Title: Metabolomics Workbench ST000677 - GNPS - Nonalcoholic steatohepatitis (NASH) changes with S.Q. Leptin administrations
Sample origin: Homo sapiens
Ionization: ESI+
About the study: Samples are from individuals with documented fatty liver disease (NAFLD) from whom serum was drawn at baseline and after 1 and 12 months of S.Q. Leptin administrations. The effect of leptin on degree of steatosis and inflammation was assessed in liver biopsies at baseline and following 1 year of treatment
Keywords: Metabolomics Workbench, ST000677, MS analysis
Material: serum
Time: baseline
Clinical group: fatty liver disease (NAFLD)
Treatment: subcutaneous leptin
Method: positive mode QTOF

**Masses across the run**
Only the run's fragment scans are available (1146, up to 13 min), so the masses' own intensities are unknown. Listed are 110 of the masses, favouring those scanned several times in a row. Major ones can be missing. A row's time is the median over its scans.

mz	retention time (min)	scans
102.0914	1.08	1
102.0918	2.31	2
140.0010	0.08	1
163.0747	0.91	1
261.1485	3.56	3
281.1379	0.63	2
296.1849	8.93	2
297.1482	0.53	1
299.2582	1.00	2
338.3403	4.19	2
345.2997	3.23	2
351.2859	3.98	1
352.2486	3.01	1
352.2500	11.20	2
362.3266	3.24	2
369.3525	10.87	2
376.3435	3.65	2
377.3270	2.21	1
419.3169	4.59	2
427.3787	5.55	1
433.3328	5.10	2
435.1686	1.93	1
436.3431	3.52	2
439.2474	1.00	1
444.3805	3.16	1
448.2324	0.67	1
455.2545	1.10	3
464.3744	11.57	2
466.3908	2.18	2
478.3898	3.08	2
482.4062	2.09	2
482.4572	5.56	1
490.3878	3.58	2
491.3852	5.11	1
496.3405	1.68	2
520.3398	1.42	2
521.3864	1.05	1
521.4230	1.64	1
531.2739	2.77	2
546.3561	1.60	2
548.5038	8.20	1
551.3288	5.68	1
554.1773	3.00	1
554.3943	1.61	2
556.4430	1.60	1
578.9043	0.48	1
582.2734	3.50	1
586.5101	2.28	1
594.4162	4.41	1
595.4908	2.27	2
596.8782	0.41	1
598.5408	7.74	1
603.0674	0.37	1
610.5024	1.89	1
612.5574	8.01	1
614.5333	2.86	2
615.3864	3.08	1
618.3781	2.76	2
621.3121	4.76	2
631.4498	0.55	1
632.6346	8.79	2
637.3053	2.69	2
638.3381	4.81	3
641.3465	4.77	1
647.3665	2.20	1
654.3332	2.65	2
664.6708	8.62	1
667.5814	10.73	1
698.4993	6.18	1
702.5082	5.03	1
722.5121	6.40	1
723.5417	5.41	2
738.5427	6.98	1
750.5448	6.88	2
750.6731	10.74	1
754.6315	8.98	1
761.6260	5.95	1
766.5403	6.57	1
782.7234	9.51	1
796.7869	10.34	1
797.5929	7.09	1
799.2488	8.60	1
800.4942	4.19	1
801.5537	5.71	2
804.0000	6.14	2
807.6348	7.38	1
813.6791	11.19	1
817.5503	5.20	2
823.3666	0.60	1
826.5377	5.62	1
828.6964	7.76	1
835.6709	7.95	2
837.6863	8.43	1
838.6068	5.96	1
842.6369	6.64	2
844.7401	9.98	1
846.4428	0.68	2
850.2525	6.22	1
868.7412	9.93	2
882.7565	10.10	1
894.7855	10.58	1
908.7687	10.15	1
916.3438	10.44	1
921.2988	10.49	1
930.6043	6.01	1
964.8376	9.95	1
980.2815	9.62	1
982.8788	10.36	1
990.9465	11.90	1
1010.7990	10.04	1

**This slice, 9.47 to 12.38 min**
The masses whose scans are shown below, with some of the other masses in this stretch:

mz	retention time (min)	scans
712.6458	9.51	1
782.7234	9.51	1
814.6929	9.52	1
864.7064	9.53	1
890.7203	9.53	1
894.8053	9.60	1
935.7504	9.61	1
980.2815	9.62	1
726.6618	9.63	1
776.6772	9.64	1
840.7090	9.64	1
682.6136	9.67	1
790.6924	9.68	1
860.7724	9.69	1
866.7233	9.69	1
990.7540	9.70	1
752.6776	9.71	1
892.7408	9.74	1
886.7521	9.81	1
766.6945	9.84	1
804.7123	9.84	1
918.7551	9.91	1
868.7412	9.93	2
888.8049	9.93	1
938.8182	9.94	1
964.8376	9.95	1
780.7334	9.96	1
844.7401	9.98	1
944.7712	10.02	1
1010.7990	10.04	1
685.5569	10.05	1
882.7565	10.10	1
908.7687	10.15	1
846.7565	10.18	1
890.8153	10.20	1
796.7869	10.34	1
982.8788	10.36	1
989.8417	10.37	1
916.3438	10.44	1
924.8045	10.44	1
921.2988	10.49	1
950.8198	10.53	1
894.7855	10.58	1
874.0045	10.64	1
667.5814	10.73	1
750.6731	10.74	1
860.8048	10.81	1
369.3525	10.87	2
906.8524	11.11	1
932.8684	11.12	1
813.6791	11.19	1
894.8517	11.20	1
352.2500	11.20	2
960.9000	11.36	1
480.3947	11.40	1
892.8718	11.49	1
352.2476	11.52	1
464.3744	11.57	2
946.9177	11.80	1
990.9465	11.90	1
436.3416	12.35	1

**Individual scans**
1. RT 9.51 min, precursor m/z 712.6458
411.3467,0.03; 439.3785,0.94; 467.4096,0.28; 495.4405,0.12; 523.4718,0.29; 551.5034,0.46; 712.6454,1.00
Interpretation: Lipid: TG 40:0 (C43H82O6, [M+NH4]+). Sum composition; the individual chains are not resolved.
Annotated peaks:
  439.3785 C27H51O4+
  467.4096 C29H55O4+
  495.4405 C31H59O4+
  523.4718 C33H63O4+
  551.5034 C35H67O4+
  712.6454 C43H86NO6+ precursor

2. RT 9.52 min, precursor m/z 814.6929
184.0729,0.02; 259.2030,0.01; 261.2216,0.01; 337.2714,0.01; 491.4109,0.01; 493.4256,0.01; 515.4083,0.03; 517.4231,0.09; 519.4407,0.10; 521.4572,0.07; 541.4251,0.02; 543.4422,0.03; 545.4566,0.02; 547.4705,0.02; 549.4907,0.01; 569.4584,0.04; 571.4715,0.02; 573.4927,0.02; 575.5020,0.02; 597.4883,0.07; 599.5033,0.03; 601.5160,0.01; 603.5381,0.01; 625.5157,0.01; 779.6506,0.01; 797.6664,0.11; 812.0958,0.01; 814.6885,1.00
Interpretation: Lipid: TG 48:5 (C51H88O6, [M+NH4]+).
Annotated peaks:
  261.2216 C18H29O+
  337.2714 C21H37O3+
  491.4109 C31H55O4+
  493.4256 C31H57O4+
  515.4083 C33H55O4+
  517.4231 C33H57O4+
  519.4407 C33H59O4+
  521.4572 C33H61O4+
  541.4251 C35H57O4+
  543.4422 C35H59O4+
  545.4566 C35H61O4+
  547.4705 C35H63O4+
  569.4584 C37H61O4+
  571.4715 C37H63O4+
  575.5020 C37H67O4+
  597.4883 C39H65O4+
  599.5033 C39H67O4+
  601.5160 C39H69O4+
  625.5157 C41H69O4+
  779.6506 C51H87O5+ (loss of H2O + NH3)
  797.6664 C51H89O6+ (loss of NH3)
  814.6885 C51H92NO6+ precursor

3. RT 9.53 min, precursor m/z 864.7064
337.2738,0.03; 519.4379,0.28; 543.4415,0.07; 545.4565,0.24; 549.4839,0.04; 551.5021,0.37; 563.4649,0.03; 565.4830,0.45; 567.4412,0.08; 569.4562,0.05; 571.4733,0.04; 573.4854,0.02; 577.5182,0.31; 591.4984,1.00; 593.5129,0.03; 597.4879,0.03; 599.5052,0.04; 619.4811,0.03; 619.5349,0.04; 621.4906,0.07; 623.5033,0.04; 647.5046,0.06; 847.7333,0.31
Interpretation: Level 3: TG 52:8 | C55H90O6 | [M+NH4]+. Sum composition; the individual chains are not resolved.
Annotated peaks:
  519.4379 C33H59O4+
  543.4415 C35H59O4+
  545.4565 C35H61O4+
  549.4839 C35H65O4+
  551.5021 C35H67O4+
  565.4830 C35H65O5+
  567.4412 C37H59O4+
  569.4562 C37H61O4+
  577.5182 C37H69O4+
  591.4984 C37H67O5+
  621.4906 C41H65O4+
  647.5046 C43H67O4+

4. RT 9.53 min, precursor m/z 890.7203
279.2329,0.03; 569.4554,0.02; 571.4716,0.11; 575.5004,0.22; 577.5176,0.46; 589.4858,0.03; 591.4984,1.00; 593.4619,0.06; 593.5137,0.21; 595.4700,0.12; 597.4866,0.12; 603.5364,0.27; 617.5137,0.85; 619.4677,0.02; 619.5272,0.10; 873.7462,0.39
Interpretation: Composition C57H96NO6+; not identified further. Estimated probability 0.99. Likely class: Glycerolipids.
Annotated peaks:
  571.4716 C37H63O4+
  575.5004 C37H67O4+
  577.5176 C37H69O4+
  591.4984 C37H67O5+
  593.5137 C37H69O5+
  595.4700 C39H63O4+
  597.4866 C39H65O4+
  617.5137 C39H69O5+
  619.5272 C39H71O5+

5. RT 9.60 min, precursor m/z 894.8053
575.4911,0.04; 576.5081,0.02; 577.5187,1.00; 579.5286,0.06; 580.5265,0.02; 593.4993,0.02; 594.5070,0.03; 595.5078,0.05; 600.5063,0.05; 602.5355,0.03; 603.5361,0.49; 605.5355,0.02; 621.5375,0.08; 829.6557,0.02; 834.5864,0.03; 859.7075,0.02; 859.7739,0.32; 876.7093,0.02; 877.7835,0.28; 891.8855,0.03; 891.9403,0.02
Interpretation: Best ion formula, uncertain: C55H106NO7+.

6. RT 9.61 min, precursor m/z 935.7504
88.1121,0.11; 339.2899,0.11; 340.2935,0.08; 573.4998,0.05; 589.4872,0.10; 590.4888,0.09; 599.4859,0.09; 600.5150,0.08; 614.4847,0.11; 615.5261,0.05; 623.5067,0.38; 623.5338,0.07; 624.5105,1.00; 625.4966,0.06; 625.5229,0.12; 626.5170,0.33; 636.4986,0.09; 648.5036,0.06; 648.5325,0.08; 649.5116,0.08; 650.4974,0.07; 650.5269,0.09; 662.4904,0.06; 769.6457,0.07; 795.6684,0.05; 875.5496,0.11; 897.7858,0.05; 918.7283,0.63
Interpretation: Best ion formula, uncertain: C59H100NO7+.

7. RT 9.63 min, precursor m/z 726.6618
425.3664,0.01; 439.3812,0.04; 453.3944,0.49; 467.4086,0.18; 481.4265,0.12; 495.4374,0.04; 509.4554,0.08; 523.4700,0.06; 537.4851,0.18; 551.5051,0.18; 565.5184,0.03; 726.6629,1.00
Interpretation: Level 3: TG 41:0 | C44H84O6 | [M+NH4]+.
Annotated peaks:
  453.3944 C28H53O4+
  467.4086 C29H55O4+
  481.4265 C30H57O4+
  495.4374 C31H59O4+
  509.4554 C32H61O4+
  523.4700 C33H63O4+
  537.4851 C34H65O4+
  551.5051 C35H67O4+
  565.5184 C36H69O4+
  726.6629 C44H88NO6+ precursor

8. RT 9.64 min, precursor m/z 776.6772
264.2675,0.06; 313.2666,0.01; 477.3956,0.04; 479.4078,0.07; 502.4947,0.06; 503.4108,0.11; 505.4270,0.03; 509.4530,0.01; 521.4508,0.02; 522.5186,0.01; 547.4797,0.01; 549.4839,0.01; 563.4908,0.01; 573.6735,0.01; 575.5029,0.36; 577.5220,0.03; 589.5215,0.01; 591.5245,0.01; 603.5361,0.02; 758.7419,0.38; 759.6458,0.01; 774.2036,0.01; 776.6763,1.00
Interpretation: triacylglycerol; TG 45:3; C48H86O6; [M+NH4]+. Only the total of carbons and double bonds is known.
Annotated peaks:
  264.2675 C18H34N+
  477.3956 C30H53O4+
  479.4078 C30H55O4+
  502.4947 C34H64NO+
  503.4108 C32H55O4+
  505.4270 C32H57O4+
  575.5029 C37H67O4+
  577.5220 C37H69O4+
  603.5361 C39H71O4+
  776.6763 C48H90NO6+ precursor

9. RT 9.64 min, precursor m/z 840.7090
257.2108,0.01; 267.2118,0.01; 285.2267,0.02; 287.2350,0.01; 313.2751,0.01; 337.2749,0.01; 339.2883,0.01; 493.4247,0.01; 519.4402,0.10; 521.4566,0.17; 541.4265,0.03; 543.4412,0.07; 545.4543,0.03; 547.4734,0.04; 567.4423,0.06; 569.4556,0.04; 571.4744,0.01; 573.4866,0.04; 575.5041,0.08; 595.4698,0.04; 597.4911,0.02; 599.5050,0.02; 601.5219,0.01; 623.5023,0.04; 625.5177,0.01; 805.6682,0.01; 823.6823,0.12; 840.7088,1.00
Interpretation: [M+NH4]+ of TG 50:6, C53H90O6 (rule-based lipid annotation). Only the total of carbons and double bonds is known.
Annotated peaks:
  257.2108 C15H29O3+
  267.2118 C20H27+
  313.2751 C19H37O3+
  337.2749 C21H37O3+
  339.2883 C21H39O3+
  493.4247 C31H57O4+
  519.4402 C33H59O4+
  521.4566 C33H61O4+
  541.4265 C35H57O4+
  543.4412 C35H59O4+
  545.4543 C35H61O4+
  547.4734 C35H63O4+
  567.4423 C37H59O4+
  569.4556 C37H61O4+
  571.4744 C37H63O4+
  573.4866 C37H65O4+
  575.5041 C37H67O4+
  595.4698 C39H63O4+
  599.5050 C39H67O4+
  601.5219 C39H69O4+
  623.5023 C41H67O4+
  625.5177 C41H69O4+
  805.6682 C53H89O5+ (loss of H2O + NH3)
  823.6823 C53H91O6+ (loss of NH3)
  840.7088 C53H94NO6+ precursor

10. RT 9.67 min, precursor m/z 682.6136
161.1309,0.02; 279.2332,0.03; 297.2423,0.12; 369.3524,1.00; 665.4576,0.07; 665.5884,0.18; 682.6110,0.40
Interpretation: Lipid CE 18:2;O (C45H76O3, [M+NH4]+); chains and positions are not fixed. Estimated probability 0.99.
Annotated peaks:
  297.2423 C18H33O3+
  369.3524 C27H45+
  665.5884 C45H77O3+ (loss of NH3)
  682.6110 C45H80NO3+ precursor

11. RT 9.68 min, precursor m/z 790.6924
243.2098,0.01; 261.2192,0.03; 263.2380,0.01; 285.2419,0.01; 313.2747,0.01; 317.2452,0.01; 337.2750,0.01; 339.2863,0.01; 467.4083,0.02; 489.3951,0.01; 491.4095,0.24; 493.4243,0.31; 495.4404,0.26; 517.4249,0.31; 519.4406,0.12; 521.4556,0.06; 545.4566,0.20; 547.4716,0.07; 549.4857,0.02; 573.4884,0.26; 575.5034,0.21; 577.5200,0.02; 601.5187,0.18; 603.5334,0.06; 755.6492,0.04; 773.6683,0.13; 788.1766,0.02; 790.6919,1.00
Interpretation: Lipid: TG 46:3 (C49H88O6, [M+NH4]+).
Annotated peaks:
  263.2380 C18H31O+
  313.2747 C19H37O3+
  467.4083 C29H55O4+
  489.3951 C31H53O4+
  491.4095 C31H55O4+
  493.4243 C31H57O4+
  495.4404 C31H59O4+
  517.4249 C33H57O4+
  519.4406 C33H59O4+
  521.4556 C33H61O4+
  545.4566 C35H61O4+
  547.4716 C35H63O4+
  549.4857 C35H65O4+
  573.4884 C37H65O4+
  575.5034 C37H67O4+
  577.5200 C37H69O4+
  601.5187 C39H69O4+
  603.5334 C39H71O4+
  773.6683 C49H89O6+ (loss of NH3)
  790.6919 C49H92NO6+ precursor

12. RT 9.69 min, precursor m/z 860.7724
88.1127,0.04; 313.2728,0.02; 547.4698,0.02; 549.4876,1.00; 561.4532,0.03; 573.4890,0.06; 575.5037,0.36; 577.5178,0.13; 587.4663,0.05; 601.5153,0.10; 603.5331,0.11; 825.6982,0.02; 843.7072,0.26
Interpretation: Level 3: TG 51:3 | C54H98O6 | [M+NH4]+.
Annotated peaks:
  549.4876 C35H65O4+
  573.4890 C37H65O4+
  575.5037 C37H67O4+
  577.5178 C37H69O4+
  601.5153 C39H69O4+
  603.5331 C39H71O4+

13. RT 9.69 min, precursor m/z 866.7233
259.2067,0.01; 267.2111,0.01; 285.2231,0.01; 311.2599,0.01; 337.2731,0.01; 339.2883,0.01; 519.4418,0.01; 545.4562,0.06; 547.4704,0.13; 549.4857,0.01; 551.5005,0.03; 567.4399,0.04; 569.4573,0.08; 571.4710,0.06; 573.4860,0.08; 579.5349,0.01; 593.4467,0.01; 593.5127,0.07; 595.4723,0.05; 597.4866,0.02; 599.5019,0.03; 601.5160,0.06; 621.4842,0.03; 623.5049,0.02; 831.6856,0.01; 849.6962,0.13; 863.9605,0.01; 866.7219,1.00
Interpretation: Level 3: TG 52:7 | C55H92O6 | [M+NH4]+. Sum composition; the individual chains are not resolved.
Annotated peaks:
  259.2067 C18H27O+
  267.2111 C20H27+
  337.2731 C21H37O3+
  339.2883 C21H39O3+
  519.4418 C33H59O4+
  545.4562 C35H61O4+
  547.4704 C35H63O4+
  549.4857 C35H65O4+
  551.5005 C35H67O4+
  567.4399 C37H59O4+
  569.4573 C37H61O4+
  571.4710 C37H63O4+
  573.4860 C37H65O4+
  593.5127 C37H69O5+
  595.4723 C39H63O4+
  597.4866 C39H65O4+
  599.5019 C39H67O4+
  601.5160 C39H69O4+
  621.4842 C41H65O4+
  623.5049 C41H67O4+
  831.6856 C55H91O5+ (loss of H2O + NH3)
  849.6962 C55H93O6+ (loss of NH3)
  866.7219 C55H96NO6+ precursor

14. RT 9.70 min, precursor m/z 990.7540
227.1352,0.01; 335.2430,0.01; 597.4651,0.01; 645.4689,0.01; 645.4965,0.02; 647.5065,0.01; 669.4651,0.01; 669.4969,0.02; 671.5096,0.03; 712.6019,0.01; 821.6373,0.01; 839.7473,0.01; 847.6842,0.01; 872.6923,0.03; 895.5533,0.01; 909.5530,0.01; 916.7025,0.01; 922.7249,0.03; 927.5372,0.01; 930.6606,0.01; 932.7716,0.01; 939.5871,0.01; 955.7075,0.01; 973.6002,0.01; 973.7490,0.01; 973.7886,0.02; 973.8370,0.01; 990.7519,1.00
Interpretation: Best ion formula, uncertain: C65H100NO6+. Estimated probability 0.61. Likely class: Glycerolipids.
Annotated peaks:
  335.2430 C17H35O6+
  597.4651 C42H61O2+
  645.4689 C46H61O2+
  645.4965 C39H67NO6+•
  669.4969 C41H67NO6+•
  671.5096 C41H69NO6+•
  712.6019 C49H78NO2+
  872.6923 C60H90NO3+
  922.7249 C61H96NO5+ (loss of C4H4O)
  973.7490 C65H99NO5+•
  990.7519 C65H100NO6+ precursor

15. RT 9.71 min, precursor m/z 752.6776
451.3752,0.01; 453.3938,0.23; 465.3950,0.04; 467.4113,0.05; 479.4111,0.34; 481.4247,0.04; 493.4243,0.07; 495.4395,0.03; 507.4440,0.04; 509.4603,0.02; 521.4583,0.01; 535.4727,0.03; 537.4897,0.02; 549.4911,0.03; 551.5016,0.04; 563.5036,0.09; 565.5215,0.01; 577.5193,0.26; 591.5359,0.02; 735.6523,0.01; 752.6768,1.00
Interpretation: triacylglycerol; TG 43:1; C46H86O6; [M+NH4]+.
Annotated peaks:
  453.3938 C28H53O4+
  465.3950 C29H53O4+
  467.4113 C29H55O4+
  479.4111 C30H55O4+
  481.4247 C30H57O4+
  493.4243 C31H57O4+
  495.4395 C31H59O4+
  535.4727 C34H63O4+
  537.4897 C34H65O4+
  551.5016 C35H67O4+
  563.5036 C36H67O4+
  577.5193 C37H69O4+
  591.5359 C38H71O4+
  735.6523 C46H87O6+ (loss of NH3)
  752.6768 C46H90NO6+ precursor

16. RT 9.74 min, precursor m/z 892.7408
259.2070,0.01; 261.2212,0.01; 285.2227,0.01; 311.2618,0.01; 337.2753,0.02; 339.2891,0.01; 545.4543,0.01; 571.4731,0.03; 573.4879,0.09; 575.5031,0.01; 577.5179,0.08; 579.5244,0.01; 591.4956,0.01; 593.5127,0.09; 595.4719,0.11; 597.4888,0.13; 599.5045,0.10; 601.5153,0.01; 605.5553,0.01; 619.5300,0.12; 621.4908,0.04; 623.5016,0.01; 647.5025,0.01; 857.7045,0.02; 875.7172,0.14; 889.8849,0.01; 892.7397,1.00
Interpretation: Level 3: TG 54:8 | C57H94O6 | [M+NH4]+. Sum composition; the individual chains are not resolved.
Annotated peaks:
  259.2070 C18H27O+
  261.2212 C18H29O+
  545.4543 C35H61O4+
  571.4731 C37H63O4+
  573.4879 C37H65O4+
  575.5031 C37H67O4+
  577.5179 C37H69O4+
  591.4956 C37H67O5+
  593.5127 C37H69O5+
  595.4719 C39H63O4+
  597.4888 C39H65O4+
  599.5045 C39H67O4+
  601.5153 C39H69O4+
  619.5300 C39H71O5+
  621.4908 C41H65O4+
  623.5016 C41H67O4+
  647.5025 C43H67O4+
  857.7045 C57H93O5+ (loss of H2O + NH3)
  892.7397 C57H98NO6+ precursor

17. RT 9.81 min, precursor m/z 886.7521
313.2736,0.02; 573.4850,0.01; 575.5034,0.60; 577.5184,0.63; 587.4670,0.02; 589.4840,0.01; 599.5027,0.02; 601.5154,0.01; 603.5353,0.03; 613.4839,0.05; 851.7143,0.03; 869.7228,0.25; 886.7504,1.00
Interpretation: Best ion formula, uncertain: C55H100NO7+.
Annotated peaks:
  575.5034 C37H67O4+
  577.5184 C37H69O4+
  603.5353 C39H71O4+
  613.4839 C39H65O5+
  851.7143 C55H95O6+ (loss of H2O + NH3)
  869.7228 C55H97O7+ (loss of NH3)
  886.7504 C55H100NO7+ precursor

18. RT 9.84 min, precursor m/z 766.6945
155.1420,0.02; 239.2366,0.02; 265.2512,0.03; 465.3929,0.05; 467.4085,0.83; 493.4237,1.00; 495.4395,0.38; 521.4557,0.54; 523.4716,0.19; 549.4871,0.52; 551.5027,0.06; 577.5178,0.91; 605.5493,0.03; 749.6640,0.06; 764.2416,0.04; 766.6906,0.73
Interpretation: Level 3: TG 44:1 | C47H88O6 | [M+NH4]+.
Annotated peaks:
  465.3929 C29H53O4+
  467.4085 C29H55O4+
  493.4237 C31H57O4+
  495.4395 C31H59O4+
  521.4557 C33H61O4+
  523.4716 C33H63O4+
  549.4871 C35H65O4+
  551.5027 C35H67O4+
  577.5178 C37H69O4+
  749.6640 C47H89O6+ (loss of NH3)
  766.6906 C47H92NO6+ precursor

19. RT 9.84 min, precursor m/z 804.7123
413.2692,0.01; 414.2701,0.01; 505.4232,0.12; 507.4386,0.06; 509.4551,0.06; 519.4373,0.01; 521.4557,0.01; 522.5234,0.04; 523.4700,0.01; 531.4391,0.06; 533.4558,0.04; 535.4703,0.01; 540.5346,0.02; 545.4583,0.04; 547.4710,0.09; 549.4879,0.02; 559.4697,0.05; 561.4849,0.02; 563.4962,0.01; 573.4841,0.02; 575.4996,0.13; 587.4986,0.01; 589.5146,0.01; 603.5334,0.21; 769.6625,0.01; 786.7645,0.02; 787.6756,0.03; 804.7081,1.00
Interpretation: Level 3: TG 47:3 | C50H90O6 | [M+NH4]+.
Annotated peaks:
  505.4232 C32H57O4+
  507.4386 C32H59O4+
  509.4551 C32H61O4+
  519.4373 C33H59O4+
  521.4557 C33H61O4+
  522.5234 C34H68NO2+
  523.4700 C33H63O4+
  531.4391 C34H59O4+
  533.4558 C34H61O4+
  535.4703 C34H63O4+
  540.5346 C34H70NO3+
  545.4583 C35H61O4+
  547.4710 C35H63O4+
  549.4879 C35H65O4+
  559.4697 C36H63O4+
  561.4849 C36H65O4+
  573.4841 C37H65O4+
  575.4996 C37H67O4+
  603.5334 C39H71O4+
  787.6756 C50H91O6+ (loss of NH3)
  804.7081 C50H94NO6+ precursor

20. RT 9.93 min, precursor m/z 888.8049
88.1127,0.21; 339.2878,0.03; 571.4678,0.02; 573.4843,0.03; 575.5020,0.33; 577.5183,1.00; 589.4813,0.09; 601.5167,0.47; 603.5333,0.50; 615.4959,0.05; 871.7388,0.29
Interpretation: Composition C56H106NO6+; not identified further. Estimated probability 0.91.
Annotated peaks:
  575.5020 C37H67O4+
  577.5183 C37H69O4+
  589.4813 C37H65O5+
  601.5167 C39H69O4+
  603.5333 C39H71O4+

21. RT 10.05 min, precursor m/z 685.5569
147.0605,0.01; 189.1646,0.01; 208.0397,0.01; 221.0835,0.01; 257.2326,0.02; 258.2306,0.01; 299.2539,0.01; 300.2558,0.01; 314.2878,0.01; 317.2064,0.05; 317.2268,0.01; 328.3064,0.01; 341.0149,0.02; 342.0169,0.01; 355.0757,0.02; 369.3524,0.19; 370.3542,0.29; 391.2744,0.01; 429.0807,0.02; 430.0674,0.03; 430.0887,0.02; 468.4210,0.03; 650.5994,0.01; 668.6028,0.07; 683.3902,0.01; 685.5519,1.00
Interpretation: Best ion formula, uncertain: C45H74NaO3+.

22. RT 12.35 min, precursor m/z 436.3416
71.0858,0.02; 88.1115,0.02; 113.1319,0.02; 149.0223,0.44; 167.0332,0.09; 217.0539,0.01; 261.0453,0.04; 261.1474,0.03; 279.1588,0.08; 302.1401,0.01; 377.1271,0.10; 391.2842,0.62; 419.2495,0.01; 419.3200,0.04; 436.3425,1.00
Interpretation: Likely formula C26H42O4 ([M+NH4]+, ion C26H46NO4+). Estimated probability 0.85. Likely class: Benzene and substituted derivatives. A better scan would help confirm this.
Annotated peaks:
  149.0223 C8H5O3+
  167.0332 C8H7O4+
  279.1588 C16H23O4+
  391.2842 C24H39O4+ (loss of C2H7N)
  436.3425 C26H46NO4+ precursor

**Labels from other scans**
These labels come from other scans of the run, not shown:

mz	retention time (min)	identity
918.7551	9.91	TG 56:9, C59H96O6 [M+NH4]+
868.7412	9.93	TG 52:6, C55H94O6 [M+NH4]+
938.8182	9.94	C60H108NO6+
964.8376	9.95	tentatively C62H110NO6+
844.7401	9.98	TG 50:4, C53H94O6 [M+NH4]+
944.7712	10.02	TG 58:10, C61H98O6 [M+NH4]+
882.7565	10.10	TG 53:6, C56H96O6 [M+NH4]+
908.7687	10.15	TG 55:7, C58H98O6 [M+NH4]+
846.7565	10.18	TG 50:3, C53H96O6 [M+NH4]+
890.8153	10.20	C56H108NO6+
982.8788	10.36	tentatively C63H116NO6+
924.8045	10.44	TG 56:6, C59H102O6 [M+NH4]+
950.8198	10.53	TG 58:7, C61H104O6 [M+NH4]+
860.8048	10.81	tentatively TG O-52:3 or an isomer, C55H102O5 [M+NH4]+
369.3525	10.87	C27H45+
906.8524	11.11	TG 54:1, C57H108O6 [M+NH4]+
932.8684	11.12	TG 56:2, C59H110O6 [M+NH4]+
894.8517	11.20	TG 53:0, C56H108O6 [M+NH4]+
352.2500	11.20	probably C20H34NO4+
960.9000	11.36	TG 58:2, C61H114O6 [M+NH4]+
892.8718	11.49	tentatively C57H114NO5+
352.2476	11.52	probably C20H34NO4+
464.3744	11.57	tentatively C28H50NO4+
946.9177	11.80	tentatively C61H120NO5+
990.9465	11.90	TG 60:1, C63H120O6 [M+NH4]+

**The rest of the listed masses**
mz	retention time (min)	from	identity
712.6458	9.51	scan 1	TG 40:0, C43H82O6 [M+NH4]+
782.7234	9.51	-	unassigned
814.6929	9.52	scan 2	TG 48:5, C51H88O6 [M+NH4]+
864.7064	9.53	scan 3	TG 52:8, C55H90O6 [M+NH4]+
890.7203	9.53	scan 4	C57H96NO6+
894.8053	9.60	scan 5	perhaps an isotope peak of C55H106NO7+
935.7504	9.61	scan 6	perhaps an isotope peak of C59H100NO7+
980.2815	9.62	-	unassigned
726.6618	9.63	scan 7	TG 41:0, C44H84O6 [M+NH4]+
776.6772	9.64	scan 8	TG 45:3, C48H86O6 [M+NH4]+
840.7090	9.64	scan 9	TG 50:6, C53H90O6 [M+NH4]+
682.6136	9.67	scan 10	CE 18:2;O, C45H76O3 [M+NH4]+
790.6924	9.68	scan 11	TG 46:3, C49H88O6 [M+NH4]+
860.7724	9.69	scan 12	TG 51:3, C54H98O6 [M+NH4]+
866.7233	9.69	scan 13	TG 52:7, C55H92O6 [M+NH4]+
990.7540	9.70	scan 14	tentatively C65H100NO6+
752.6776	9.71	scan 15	TG 43:1, C46H86O6 [M+NH4]+
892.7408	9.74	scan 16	TG 54:8, C57H94O6 [M+NH4]+
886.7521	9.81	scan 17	tentatively C55H100NO7+
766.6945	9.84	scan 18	TG 44:1, C47H88O6 [M+NH4]+
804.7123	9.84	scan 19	TG 47:3, C50H90O6 [M+NH4]+
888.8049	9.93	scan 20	C56H106NO6+
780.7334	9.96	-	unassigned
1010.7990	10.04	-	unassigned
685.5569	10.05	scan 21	tentatively C45H74NaO3+
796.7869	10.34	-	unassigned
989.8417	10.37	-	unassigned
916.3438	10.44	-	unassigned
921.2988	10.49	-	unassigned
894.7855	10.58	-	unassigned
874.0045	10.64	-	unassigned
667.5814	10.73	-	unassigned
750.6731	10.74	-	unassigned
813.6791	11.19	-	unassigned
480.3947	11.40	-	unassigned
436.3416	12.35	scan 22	probably C26H42O4 [M+NH4]+